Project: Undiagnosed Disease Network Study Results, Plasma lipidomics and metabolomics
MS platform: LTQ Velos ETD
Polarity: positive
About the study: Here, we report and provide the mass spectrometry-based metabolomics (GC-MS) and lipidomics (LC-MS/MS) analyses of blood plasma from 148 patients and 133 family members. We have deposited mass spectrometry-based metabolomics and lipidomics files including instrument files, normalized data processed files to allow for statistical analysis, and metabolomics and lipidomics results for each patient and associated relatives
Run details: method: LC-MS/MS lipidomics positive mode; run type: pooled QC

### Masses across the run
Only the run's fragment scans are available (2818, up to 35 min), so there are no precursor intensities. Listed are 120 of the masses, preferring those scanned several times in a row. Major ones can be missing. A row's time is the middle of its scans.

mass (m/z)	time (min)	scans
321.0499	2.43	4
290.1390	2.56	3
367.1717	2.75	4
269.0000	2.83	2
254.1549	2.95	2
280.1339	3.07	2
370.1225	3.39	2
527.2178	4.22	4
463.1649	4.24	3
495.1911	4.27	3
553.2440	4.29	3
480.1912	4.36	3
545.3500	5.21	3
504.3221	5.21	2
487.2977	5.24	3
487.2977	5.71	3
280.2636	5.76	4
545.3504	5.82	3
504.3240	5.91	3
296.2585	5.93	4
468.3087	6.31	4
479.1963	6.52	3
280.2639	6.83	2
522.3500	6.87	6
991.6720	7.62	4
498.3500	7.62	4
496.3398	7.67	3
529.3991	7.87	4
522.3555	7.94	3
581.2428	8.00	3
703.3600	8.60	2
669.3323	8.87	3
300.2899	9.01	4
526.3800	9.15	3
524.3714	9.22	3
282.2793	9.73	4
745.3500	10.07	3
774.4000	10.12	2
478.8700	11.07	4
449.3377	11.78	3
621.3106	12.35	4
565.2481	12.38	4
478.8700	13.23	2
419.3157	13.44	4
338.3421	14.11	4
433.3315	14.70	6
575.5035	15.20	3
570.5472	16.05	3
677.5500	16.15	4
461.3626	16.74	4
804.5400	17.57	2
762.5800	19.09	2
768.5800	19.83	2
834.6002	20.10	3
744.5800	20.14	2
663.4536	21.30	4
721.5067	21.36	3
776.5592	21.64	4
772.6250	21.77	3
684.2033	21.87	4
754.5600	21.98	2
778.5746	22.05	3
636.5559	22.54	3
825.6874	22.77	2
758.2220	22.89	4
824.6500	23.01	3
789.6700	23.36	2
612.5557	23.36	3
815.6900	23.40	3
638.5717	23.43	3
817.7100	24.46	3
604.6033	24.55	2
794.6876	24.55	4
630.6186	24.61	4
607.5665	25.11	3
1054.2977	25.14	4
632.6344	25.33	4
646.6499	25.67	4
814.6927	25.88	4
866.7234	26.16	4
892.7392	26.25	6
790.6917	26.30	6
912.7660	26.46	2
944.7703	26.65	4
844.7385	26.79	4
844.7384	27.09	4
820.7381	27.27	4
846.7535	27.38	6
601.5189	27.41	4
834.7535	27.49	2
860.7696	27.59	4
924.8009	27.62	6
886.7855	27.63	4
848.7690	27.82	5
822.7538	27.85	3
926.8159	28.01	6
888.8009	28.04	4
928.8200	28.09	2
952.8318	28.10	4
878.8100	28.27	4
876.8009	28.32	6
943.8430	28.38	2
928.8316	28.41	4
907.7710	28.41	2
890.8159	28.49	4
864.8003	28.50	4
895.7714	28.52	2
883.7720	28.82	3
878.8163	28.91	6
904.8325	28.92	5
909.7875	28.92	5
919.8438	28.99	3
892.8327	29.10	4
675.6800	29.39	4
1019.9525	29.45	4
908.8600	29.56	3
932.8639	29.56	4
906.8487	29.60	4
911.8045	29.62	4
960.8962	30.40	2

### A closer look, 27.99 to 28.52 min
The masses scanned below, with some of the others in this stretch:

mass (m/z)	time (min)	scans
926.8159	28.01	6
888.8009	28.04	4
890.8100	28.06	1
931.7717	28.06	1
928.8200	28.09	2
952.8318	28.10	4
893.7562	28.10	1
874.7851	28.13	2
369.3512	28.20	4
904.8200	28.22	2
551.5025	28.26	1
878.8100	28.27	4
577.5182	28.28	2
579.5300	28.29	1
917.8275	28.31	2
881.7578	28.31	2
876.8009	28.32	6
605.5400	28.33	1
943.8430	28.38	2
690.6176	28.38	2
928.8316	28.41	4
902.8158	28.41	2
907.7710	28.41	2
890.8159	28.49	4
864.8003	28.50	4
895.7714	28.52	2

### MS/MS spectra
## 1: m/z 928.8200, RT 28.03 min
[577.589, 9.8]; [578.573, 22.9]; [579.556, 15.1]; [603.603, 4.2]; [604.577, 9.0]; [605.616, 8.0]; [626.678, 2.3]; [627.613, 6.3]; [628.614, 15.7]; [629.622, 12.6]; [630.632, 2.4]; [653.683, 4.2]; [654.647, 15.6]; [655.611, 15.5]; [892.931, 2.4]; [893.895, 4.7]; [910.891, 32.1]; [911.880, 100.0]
Best ion formula, uncertain: C59H108NO6+. The selected precursor is its M+2 isotope peak.

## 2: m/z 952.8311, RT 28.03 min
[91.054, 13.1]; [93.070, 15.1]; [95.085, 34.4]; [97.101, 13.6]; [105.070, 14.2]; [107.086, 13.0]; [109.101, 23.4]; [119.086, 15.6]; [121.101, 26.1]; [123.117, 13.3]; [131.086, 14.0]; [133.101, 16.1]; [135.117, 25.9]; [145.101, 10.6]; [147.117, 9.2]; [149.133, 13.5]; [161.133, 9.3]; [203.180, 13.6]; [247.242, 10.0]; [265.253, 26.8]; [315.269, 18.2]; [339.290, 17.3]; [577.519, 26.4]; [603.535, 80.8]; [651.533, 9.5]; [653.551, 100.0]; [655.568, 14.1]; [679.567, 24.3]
Lipid: TG 58:6 (C61H106O6, [M+NH4]+).
Annotated peaks: 679.567 = C45H75O4+; 655.568 = C43H75O4+; 653.551 = C43H73O4+; 651.533 = C43H71O4+; 603.535 = C39H71O4+; 577.519 = C37H69O4+; 339.290 = C21H39O3+; 315.269 = C22H35O+; 265.253 = C18H33O+; 247.242 = C18H31+; 203.180 = C15H23+; 161.133 = C12H17+; 149.133 = C11H17+; 147.117 = C11H15+; 145.101 = C11H13+; 135.117 = C10H15+; 133.101 = C10H13+; 131.086 = C10H11+; 123.117 = C9H15+; 121.101 = C9H13+; 119.086 = C9H11+; 109.101 = C8H13+; 107.086 = C8H11+; 105.070 = C8H9+; 97.101 = C7H13+; 95.085 = C7H11+; 93.070 = C7H9+; 91.054 = C7H7+

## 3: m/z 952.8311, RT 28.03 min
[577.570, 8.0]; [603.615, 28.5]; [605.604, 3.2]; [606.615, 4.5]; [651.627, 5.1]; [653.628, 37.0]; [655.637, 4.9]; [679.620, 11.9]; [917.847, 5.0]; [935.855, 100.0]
Composition C61H110NO6+; not identified further. A better scan would help confirm this. Some main peaks are unassigned, so the spectrum may be mixed.

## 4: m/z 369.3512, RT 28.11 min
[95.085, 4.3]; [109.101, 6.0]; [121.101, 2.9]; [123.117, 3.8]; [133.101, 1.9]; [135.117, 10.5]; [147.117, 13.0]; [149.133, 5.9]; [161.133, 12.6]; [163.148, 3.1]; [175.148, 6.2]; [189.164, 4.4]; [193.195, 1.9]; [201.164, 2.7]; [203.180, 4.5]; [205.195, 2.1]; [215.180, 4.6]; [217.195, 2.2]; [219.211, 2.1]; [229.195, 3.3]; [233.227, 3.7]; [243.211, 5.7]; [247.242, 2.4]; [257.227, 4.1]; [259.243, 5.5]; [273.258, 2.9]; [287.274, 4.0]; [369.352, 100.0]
Composition C27H45+; not identified further. Likely class: Steroids and steroid derivatives.
Annotated peaks: 369.352 = precursor; 287.274 = C21H35+ (C6H10 lost); 273.258 = C20H33+ (C7H12 lost); 259.243 = C19H31+; 257.227 = C19H29+; 247.242 = C18H31+; 243.211 = C18H27+; 233.227 = C17H29+; 229.195 = C17H25+; 219.211 = C16H27+; 217.195 = C16H25+; 215.180 = C16H23+; 205.195 = C15H25+; 203.180 = C15H23+; 201.164 = C15H21+; 193.195 = C14H25+; 189.164 = C14H21+; 175.148 = C13H19+; 163.148 = C12H19+; 161.133 = C12H17+; 149.133 = C11H17+; 147.117 = C11H15+; 135.117 = C10H15+; 133.101 = C10H13+; 123.117 = C9H15+; 121.101 = C9H13+; 109.101 = C8H13+; 95.085 = C7H11+

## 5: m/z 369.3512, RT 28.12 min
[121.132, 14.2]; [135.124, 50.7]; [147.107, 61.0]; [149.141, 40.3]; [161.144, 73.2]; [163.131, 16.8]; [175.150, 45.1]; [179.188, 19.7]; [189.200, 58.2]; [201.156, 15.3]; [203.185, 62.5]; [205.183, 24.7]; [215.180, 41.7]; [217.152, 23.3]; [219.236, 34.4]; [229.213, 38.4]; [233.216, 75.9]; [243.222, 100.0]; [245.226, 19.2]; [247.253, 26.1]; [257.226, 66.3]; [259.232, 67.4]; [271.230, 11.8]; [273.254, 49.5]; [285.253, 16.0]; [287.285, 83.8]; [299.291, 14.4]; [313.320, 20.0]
Best ion formula, uncertain: C27H45+. A better scan would help confirm this. Some main peaks are unassigned, so the spectrum may be mixed.

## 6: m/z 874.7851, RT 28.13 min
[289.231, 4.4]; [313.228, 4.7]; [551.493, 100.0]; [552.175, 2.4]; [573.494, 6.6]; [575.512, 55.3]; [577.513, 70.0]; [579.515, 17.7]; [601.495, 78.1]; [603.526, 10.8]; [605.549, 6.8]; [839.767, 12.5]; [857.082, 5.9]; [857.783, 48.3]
Composition C55H104NO6+; not identified further. Likely class: Glycerolipids.
Annotated peaks: 857.783 = C55H103NO5+•; 605.549 = C39H73O4+

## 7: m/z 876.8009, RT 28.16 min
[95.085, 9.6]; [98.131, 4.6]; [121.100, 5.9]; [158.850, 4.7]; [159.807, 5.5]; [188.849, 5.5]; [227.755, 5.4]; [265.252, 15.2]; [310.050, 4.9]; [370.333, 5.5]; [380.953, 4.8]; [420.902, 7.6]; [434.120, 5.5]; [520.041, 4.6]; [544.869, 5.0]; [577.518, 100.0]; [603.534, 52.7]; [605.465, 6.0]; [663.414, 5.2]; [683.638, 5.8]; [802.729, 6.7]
[M+NH4]+ of TG 52:2, C55H102O6 (rule-based lipid annotation).
Annotated peaks: 802.729 = C51H96NO5+ (C4H10O lost); 603.534 = C39H71O4+; 577.518 = C37H69O4+; 370.333 = C22H44NO3+; 265.252 = C18H33O+; 95.085 = C7H11+

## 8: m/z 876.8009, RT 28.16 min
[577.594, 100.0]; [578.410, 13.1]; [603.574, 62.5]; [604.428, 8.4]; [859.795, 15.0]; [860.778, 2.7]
Best ion formula, uncertain: C55H106NO6+.
Annotated peaks: 603.574 = C40H75O3+; 577.594 = C39H77O2+

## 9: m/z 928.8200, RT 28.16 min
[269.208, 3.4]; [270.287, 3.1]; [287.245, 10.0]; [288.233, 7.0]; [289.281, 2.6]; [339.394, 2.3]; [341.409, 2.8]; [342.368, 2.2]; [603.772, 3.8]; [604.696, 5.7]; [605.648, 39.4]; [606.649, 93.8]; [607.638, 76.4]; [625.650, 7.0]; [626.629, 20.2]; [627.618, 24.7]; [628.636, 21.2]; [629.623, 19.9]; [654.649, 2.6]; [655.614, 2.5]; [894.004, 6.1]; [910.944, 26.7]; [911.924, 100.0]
Best ion formula, uncertain: C59H108NO6+. The selected precursor is its M+2 isotope peak.

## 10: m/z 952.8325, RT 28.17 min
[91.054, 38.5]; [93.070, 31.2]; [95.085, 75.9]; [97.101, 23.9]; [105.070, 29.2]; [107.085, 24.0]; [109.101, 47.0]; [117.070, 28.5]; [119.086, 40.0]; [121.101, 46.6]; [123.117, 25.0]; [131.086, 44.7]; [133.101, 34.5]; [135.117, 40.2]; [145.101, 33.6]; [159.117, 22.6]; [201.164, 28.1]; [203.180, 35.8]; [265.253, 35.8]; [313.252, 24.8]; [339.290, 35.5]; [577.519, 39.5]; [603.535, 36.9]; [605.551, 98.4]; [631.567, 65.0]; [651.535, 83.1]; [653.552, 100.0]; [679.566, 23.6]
Composition C61H110NO6+; not identified further. Likely class: Glycerolipids.
Annotated peaks: 679.566 = C45H75O4+; 653.552 = C43H73O4+; 651.535 = C43H71O4+; 631.567 = C41H75O4+; 605.551 = C39H73O4+; 603.535 = C39H71O4+; 577.519 = C37H69O4+; 339.290 = C21H39O3+; 313.252 = C22H33O+; 265.253 = C18H33O+; 203.180 = C15H23+; 201.164 = C15H21+; 159.117 = C12H15+; 145.101 = C11H13+; 135.117 = C10H15+; 133.101 = C10H13+; 131.086 = C10H11+; 123.117 = C9H15+; 121.101 = C9H13+; 119.086 = C9H11+; 117.070 = C9H9+; 109.101 = C8H13+; 107.085 = C8H11+; 105.070 = C8H9+; 97.101 = C7H13+; 95.085 = C7H11+; 93.070 = C7H9+; 91.054 = C7H7+

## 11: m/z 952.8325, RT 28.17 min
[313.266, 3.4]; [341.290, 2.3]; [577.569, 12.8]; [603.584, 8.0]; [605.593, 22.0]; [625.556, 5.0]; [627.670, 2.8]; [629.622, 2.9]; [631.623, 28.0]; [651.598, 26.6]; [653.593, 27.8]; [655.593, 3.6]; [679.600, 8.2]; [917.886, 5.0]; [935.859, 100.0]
Best ion formula, uncertain: C61H110NO6+.

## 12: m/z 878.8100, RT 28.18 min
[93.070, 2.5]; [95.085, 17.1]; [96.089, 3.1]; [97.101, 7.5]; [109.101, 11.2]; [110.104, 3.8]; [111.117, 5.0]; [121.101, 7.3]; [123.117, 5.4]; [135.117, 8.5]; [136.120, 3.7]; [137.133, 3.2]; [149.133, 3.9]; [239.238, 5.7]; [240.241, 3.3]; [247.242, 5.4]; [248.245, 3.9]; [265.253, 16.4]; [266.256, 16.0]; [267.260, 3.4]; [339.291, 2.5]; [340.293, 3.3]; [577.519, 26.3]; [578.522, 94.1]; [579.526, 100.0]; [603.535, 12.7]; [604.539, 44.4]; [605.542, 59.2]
Best ion formula, uncertain: C55H106NO6+. The selected precursor is its M+2 isotope peak.

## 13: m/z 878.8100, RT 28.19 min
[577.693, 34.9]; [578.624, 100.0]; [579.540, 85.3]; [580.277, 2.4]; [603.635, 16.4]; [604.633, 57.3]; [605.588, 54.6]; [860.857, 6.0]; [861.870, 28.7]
Best ion formula, uncertain: C55H106NO6+. The selected precursor is its M+2 isotope peak.

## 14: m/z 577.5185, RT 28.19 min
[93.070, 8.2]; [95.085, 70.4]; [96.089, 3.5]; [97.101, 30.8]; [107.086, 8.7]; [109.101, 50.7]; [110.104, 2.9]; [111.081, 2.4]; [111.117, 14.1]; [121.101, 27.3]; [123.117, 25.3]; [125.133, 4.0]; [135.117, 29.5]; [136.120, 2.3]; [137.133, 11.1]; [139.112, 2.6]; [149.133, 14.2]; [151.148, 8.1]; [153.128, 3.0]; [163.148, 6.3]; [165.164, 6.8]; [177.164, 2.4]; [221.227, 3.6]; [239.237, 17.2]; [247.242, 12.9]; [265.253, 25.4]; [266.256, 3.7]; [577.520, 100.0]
Composition C37H69O4+; not identified further. Likely class: Glycerolipids.
Annotated peaks: 577.520 = precursor; 265.253 = C18H33O+; 247.242 = C18H31+; 239.237 = C16H31O+; 221.227 = C16H29+; 165.164 = C12H21+; 163.148 = C12H19+; 153.128 = C10H17O+; 151.148 = C11H19+; 149.133 = C11H17+; 137.133 = C10H17+; 135.117 = C10H15+; 125.133 = C9H17+; 123.117 = C9H15+; 121.101 = C9H13+; 111.117 = C8H15+; 109.101 = C8H13+; 107.086 = C8H11+; 97.101 = C7H13+; 95.085 = C7H11+; 93.070 = C7H9+

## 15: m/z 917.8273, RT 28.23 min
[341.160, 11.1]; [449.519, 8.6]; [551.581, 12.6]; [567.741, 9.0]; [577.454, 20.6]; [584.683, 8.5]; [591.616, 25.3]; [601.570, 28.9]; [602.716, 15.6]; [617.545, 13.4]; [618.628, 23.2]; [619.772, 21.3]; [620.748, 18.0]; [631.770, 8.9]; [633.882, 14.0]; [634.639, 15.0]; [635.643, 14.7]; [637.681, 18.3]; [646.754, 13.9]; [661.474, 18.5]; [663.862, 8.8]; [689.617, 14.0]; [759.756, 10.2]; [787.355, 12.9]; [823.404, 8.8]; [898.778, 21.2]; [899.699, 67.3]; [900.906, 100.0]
Best ion formula, uncertain: C57H109N2O6+. This ion alone may not settle the call.

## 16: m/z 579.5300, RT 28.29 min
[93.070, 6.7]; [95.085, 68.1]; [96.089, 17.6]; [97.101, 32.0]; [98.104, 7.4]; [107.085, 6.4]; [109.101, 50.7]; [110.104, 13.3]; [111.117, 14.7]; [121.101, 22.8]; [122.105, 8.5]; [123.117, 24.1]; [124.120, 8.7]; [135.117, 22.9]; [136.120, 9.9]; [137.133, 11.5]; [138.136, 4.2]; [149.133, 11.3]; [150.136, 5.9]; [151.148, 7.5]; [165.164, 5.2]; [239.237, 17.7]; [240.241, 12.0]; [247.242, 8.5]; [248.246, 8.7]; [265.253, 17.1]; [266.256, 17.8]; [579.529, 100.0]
By mass alone: 165.164 C12H21+, 151.148 C11H19+, 149.133 C11H17+, 137.133 C10H17+, 135.117 C10H15+, 123.117 C9H15+, 121.101 C9H13+, 111.117 C8H15+, 109.101 C8H13+, 107.085 C8H11+, 97.101 C7H13+, 95.085 C7H11+, 93.070 C7H9+.

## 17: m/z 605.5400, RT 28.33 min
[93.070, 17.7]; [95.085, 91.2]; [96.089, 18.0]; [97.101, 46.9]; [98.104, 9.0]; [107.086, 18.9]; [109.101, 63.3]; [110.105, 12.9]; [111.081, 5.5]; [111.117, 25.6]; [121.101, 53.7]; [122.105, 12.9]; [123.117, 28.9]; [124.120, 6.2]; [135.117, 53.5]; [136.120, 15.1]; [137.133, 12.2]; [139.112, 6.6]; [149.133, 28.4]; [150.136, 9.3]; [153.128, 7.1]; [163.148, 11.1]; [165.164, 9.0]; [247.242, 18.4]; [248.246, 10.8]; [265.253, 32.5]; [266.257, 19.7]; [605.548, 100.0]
Tentative formulas, best first: C41H69N2O+, score 0.23. By mass alone: 165.164 C12H21+, 163.148 C12H19+, 153.128 C10H17O+, 149.133 C11H17+, 139.112 C9H15O+, 137.133 C10H17+, 135.117 C10H15+, 123.117 C9H15+, 121.101 C9H13+, 111.117 C8H15+, 111.081 C7H11O+, 109.101 C8H13+, 107.086 C8H11+, 97.101 C7H13+, 95.085 C7H11+, 93.070 C7H9+.

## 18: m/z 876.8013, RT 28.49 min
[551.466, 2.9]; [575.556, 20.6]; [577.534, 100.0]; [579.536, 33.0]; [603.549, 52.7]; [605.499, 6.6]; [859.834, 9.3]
Composition C55H106NO6+; not identified further. A better scan would help confirm this.

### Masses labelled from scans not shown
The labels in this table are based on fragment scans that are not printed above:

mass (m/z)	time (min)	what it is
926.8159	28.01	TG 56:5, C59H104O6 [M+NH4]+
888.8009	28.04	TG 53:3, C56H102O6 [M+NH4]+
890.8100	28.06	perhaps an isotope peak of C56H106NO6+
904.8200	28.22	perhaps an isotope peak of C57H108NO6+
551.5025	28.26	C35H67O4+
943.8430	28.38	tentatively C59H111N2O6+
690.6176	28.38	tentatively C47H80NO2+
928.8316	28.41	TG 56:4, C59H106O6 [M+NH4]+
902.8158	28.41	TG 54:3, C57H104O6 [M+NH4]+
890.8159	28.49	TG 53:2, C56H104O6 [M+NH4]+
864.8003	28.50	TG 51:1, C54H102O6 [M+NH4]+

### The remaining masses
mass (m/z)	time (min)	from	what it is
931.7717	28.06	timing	probably [M+Na]+ of the molecule that gives 926.8159 (TG 56:5)
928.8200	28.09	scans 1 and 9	perhaps an isotope peak of C59H108NO6+
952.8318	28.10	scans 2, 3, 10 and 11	TG 58:6, C61H106O6 [M+NH4]+
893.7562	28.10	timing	probably [M+Na]+ of the molecule that gives 888.8009 (TG 53:3)
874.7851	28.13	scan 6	C55H104NO6+
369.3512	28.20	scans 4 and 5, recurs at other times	C27H45+ (perhaps background, or a peak's tail)
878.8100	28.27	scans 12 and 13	perhaps an isotope peak of C55H106NO6+
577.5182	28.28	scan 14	C37H69O4+
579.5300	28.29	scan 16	no label
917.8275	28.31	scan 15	tentatively C57H109N2O6+
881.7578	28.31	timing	probably [M+Na]+ of the molecule that gives 876.8009 (TG 52:2)
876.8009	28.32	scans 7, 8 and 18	TG 52:2, C55H102O6 [M+NH4]+
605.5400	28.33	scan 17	no label
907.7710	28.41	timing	probably [M+Na]+ of the molecule that gives 902.8158 (TG 54:3)
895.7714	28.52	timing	probably [M+Na]+ of the molecule that gives 890.8159 (TG 53:2)

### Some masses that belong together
- At 28.01 min, 2 masses probably come from one molecule, TG 56:5 (C59H104O6): 926.8159 [M+NH4]+ and 931.7717 [M+Na]+.
- At 28.04 min, 2 masses probably come from one molecule, TG 53:3 (C56H102O6): 888.8009 [M+NH4]+ and 893.7562 [M+Na]+.
- At 28.32 min, 2 masses probably come from one molecule, TG 52:2 (C55H102O6): 876.8009 [M+NH4]+ and 881.7578 [M+Na]+.
- At 28.41 min, 2 masses probably come from one molecule, TG 54:3 (C57H104O6): 902.8158 [M+NH4]+ and 907.7710 [M+Na]+.
- At 28.49 min, 2 masses probably come from one molecule, TG 53:2 (C56H104O6): 890.8159 [M+NH4]+ and 895.7714 [M+Na]+.